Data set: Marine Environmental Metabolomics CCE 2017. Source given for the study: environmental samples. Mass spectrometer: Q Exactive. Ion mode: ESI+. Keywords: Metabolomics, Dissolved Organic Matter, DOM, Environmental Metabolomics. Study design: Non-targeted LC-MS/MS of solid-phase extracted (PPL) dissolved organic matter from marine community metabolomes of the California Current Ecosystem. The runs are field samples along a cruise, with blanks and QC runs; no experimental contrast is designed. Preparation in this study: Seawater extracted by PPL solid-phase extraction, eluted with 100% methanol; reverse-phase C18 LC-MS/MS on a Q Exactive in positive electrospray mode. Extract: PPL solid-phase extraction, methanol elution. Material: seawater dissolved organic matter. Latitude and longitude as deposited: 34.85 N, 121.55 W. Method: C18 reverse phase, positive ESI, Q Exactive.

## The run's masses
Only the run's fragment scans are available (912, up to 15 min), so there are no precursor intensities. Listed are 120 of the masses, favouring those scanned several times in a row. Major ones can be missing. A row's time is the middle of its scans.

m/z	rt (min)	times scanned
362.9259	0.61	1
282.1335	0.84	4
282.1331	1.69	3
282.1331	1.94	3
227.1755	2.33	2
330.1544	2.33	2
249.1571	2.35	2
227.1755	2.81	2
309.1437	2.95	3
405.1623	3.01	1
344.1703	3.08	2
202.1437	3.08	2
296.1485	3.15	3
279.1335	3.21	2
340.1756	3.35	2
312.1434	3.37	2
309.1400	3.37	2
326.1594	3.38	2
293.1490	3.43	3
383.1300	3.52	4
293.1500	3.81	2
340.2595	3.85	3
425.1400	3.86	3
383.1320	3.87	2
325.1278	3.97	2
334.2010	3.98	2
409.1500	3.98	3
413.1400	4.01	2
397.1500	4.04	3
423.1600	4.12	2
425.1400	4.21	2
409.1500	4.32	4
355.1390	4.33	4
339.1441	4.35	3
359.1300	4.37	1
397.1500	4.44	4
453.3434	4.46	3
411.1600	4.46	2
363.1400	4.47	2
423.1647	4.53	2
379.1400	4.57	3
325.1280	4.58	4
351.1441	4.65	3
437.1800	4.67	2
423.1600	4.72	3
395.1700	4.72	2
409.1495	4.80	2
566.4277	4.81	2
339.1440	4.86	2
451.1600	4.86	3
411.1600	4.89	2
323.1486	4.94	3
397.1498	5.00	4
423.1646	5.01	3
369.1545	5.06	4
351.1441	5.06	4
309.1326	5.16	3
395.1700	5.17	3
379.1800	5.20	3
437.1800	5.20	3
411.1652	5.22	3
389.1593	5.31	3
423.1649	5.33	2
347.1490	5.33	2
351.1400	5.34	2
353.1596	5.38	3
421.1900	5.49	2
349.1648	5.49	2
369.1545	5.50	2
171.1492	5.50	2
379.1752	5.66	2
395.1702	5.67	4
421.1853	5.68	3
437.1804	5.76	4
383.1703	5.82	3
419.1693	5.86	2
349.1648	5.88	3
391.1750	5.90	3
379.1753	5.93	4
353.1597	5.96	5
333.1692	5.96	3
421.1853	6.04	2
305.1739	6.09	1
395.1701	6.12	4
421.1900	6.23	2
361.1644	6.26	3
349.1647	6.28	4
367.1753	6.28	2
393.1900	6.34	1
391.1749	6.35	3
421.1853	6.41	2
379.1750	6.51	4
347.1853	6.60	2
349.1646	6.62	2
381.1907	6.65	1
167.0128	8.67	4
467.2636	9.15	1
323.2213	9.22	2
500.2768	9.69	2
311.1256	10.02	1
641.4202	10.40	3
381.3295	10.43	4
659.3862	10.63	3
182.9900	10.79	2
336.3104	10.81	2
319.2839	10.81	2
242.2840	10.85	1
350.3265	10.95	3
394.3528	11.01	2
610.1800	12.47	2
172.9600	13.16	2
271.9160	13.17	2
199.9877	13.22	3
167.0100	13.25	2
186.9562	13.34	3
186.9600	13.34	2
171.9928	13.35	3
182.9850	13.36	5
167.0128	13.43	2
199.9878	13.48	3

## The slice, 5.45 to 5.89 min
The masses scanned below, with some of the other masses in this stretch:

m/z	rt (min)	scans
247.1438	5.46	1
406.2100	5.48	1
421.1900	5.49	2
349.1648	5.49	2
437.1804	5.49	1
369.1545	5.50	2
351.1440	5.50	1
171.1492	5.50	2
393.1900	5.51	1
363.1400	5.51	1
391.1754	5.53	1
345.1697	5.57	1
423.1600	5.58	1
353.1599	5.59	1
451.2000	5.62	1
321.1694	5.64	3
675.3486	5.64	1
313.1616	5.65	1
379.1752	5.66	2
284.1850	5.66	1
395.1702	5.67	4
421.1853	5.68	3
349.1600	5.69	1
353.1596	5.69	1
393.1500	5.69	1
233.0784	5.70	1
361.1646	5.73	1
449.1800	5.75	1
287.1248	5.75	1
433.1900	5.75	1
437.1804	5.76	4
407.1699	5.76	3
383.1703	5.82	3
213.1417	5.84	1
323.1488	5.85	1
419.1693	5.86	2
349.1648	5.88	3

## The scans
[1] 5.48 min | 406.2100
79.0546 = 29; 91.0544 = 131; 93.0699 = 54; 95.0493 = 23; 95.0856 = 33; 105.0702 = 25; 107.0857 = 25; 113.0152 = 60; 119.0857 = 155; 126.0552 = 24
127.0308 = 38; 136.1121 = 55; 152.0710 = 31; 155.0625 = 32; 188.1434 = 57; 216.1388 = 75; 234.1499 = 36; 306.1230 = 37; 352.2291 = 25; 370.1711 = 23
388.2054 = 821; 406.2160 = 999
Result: Fragments with one fitting formula: 136.1121 C9H14N+, 119.0857 C9H11+, 93.0699 C7H9+, 91.0544 C7H7+. Often a marker: 91.0544 (benzyl or tropylium); isomers are possible. Formula: undetermined. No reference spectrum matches.

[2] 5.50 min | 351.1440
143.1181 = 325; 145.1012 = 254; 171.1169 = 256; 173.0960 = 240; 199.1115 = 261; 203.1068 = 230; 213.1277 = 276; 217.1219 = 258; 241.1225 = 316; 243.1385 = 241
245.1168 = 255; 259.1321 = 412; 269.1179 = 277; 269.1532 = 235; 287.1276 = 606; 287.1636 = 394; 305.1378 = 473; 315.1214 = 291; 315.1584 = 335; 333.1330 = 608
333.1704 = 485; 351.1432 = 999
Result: Precursor loses H2O to 333.1330, CH2O2 to 305.1378, CH2O2 + H2O to 287.1276. Likely formula C18H22O7 ([M+H]+, ion C18H23O7+). Confidence 0.87.

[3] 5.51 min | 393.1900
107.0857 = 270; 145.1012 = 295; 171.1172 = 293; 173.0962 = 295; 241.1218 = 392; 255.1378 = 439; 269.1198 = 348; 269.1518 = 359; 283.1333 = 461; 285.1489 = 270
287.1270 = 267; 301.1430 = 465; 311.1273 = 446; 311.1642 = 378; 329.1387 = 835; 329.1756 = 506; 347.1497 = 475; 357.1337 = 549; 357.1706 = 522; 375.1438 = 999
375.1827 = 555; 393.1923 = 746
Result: Precursor loses C2H6O to 347.1497. Peaks explained: 357.1706 C21H25O5+, 347.1497 C19H23O6+, 329.1756 C20H25O4+, 329.1387 C19H21O5+. Likely formula C21H28O7 ([M+H]+, ion C21H29O7+). Confidence 0.88.

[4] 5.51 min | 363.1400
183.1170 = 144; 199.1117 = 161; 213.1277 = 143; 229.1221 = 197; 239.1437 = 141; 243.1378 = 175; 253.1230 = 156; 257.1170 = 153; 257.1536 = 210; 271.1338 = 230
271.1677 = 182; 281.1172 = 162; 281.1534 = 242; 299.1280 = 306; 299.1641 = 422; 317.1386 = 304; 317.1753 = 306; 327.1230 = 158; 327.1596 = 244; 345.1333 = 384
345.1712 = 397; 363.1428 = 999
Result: Formula: undetermined. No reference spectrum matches.

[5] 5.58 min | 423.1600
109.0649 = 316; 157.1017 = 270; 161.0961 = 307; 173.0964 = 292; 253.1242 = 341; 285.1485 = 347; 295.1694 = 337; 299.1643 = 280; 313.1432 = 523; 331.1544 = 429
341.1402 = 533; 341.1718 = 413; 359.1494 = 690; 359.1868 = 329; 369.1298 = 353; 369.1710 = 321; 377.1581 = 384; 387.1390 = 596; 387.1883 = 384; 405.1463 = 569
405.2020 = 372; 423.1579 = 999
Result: Probably not a sample metabolite as such: calcium adduct ion, CaC16H33NO7S+. A better scan would help confirm this. Confidence 0.80.

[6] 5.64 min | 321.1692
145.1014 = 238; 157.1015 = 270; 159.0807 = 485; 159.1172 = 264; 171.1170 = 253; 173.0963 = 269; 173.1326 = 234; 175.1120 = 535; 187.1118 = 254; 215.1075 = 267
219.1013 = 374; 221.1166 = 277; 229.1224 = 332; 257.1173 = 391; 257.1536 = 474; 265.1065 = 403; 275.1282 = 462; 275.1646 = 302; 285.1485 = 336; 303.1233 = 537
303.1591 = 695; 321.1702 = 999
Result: Precursor loses H2O to 303.1591, C2H6O to 275.1282, CH2O2 + H2O to 257.1536, C6H10O4 to 175.1120. Peaks explained: 303.1591 C18H23O4+, 275.1282 C16H19O4+, 265.1065 C14H17O5+, 257.1536 C17H21O2+, 175.1120 C12H15O+, 159.0807 C11H11O+. Likely formula C18H24O5 ([M+H]+, ion C18H25O5+). Confidence 0.87.

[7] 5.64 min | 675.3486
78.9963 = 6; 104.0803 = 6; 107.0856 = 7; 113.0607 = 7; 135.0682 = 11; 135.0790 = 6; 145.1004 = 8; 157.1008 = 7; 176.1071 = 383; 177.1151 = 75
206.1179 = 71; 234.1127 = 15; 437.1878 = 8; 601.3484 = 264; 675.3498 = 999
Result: Precursor loses C2H2O3 to 601.3484. Candidate ion formulas, none certain: C35H51N2O11+ 0.20. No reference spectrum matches.

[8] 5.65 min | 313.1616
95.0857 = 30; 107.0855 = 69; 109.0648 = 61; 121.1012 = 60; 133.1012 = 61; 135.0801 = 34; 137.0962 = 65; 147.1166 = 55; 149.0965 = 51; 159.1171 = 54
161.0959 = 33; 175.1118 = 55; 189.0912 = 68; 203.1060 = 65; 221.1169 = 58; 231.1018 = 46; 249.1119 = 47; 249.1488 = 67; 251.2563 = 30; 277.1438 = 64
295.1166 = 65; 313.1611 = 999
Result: Ion formula probably C14H26NaO6+. This ion alone may not settle the call. Confidence 0.81.

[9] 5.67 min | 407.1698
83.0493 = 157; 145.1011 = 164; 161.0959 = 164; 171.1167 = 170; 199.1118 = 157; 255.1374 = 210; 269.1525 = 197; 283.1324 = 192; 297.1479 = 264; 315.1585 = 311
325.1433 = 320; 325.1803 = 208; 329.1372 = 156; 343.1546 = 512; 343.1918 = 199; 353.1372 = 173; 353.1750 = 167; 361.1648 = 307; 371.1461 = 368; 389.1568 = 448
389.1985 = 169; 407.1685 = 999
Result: Precursor loses CH2O2 to 361.1648, CH2O2 + H2O to 343.1546. Fragments: 361.1648 C20H25O6+, 343.1546 C20H23O5+, 325.1433 C20H21O4+, 315.1585 C19H23O4+. Likely formula C21H26O8 ([M+H]+, ion C21H27O8+). Confidence 0.85.

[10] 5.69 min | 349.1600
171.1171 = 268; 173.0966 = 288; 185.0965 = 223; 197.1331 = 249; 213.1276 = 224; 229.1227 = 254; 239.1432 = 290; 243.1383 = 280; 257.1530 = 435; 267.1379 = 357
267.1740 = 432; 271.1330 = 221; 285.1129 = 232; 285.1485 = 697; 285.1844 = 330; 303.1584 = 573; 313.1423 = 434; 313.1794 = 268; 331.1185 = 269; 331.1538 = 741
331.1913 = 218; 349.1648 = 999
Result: Fragments with one fitting formula: 171.1171 C13H15+. Formula: undetermined. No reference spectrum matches.

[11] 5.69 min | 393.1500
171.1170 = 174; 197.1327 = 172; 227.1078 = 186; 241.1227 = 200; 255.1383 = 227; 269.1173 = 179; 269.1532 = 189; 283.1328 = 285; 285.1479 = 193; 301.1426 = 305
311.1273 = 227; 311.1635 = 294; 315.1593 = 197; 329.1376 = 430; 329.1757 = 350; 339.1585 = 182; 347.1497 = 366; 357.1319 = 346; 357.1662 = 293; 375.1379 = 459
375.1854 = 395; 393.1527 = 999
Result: Probably not a sample metabolite as such: calcium adduct ion, CaC15H31NO6S+. Confidence 0.52.

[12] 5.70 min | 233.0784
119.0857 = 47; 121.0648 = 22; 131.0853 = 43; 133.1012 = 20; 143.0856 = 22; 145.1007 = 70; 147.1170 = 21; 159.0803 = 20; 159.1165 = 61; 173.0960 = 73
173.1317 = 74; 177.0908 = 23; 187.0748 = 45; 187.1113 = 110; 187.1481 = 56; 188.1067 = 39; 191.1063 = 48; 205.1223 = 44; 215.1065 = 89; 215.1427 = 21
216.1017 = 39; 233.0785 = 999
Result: Assigned ions: 131.0853 C10H11+, 119.0857 C9H11+. Likely formula C11H14O4 ([M+Na]+, ion C11H14NaO4+).

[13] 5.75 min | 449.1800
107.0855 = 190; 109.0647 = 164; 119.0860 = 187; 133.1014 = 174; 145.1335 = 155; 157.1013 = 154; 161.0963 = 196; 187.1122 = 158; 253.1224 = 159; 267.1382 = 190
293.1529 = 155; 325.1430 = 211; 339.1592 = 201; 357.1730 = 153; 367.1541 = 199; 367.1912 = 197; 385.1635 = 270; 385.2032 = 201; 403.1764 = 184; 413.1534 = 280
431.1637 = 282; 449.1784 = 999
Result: Precursor loses CH2O2 + H2O to 385.1635. Assigned product ions: 385.1635 C22H25O6+, 367.1541 C22H23O5+, 339.1592 C21H23O4+, 325.1430 C20H21O4+, 161.0963 C11H13O+, 107.0855 C8H11+. Ion formula probably C23H29O9+. Confidence 0.62.

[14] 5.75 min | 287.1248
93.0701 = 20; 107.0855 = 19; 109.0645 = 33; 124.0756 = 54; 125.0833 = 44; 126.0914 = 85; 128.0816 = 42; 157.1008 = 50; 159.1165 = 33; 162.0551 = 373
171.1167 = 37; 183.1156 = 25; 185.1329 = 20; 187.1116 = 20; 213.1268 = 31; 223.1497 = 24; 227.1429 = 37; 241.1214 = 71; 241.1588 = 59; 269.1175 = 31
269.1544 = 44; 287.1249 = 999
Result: Ion formula probably C15H20NaO4+. The call may need more than this one scan.

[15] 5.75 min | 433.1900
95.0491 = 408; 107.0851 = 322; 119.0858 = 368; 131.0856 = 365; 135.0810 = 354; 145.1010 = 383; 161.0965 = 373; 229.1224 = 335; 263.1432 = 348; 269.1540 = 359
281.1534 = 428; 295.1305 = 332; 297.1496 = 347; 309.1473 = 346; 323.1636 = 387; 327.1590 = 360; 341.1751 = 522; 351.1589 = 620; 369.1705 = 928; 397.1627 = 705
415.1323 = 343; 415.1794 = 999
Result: Precursor loses H2O to 415.1794. Fragments with one fitting formula: 145.1010 C11H13+, 135.0810 C9H11O+, 131.0856 C10H11+, 119.0858 C9H11+, 95.0491 C6H7O+. Formula: undetermined. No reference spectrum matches.

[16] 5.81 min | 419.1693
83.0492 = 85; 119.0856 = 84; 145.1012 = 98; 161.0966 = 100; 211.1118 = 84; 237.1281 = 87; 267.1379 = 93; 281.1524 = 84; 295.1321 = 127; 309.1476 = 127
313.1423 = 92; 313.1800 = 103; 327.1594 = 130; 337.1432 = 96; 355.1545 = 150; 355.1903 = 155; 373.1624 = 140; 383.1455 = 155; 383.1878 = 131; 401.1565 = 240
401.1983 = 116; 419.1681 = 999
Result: Precursor loses CH2O2 + H2O to 355.1545. Ion formula C22H27O8+; adduct and structure open. A better scan would help confirm this. Confidence 0.96.

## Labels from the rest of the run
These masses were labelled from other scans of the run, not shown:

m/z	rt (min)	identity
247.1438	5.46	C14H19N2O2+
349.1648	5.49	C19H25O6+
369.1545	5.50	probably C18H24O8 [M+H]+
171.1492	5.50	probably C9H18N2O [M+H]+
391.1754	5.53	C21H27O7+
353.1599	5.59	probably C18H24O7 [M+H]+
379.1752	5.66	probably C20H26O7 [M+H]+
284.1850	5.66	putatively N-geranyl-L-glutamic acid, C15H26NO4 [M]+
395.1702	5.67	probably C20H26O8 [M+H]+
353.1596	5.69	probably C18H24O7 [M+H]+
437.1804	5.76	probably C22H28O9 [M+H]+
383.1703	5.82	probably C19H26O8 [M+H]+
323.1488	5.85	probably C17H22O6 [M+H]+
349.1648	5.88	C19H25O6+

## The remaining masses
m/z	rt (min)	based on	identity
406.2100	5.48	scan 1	unknown
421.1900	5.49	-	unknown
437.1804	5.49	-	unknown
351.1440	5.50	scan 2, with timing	probably [M+H-H2O]+ of the molecule that gives 369.1545 (C18H24O8)
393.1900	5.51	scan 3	probably C21H28O7 [M+H]+
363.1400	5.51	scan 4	unknown
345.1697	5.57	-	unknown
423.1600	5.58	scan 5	probably a calcium adduct ion
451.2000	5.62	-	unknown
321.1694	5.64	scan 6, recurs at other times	probably C18H24O5 [M+H]+ (perhaps background, or a peak's tail)
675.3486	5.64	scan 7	unknown
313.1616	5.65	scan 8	tentatively C14H26NaO6+
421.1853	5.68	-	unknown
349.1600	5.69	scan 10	unknown
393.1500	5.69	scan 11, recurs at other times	probably a calcium adduct ion (perhaps background, or a peak's tail)
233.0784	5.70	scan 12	probably C11H14O4 [M+Na]+
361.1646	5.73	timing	probably [M+H-H2O]+ of the molecule that gives 379.1752 (C20H26O7)
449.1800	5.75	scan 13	tentatively C23H29O9+
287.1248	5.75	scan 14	tentatively C15H20NaO4+
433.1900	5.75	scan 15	unknown
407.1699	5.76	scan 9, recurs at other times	probably C21H26O8 [M+H]+ (perhaps background, or a peak's tail)
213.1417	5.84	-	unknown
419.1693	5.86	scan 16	probably C22H27O8+

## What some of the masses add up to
- At 5.50 min, 2 masses probably come from one molecule, C18H24O8: 369.1545 [M+H]+ and 351.1440 [M+H-H2O]+.
- At 5.66 min, 2 masses probably come from one molecule, C20H26O7: 379.1752 [M+H]+ and 361.1646 [M+H-H2O]+.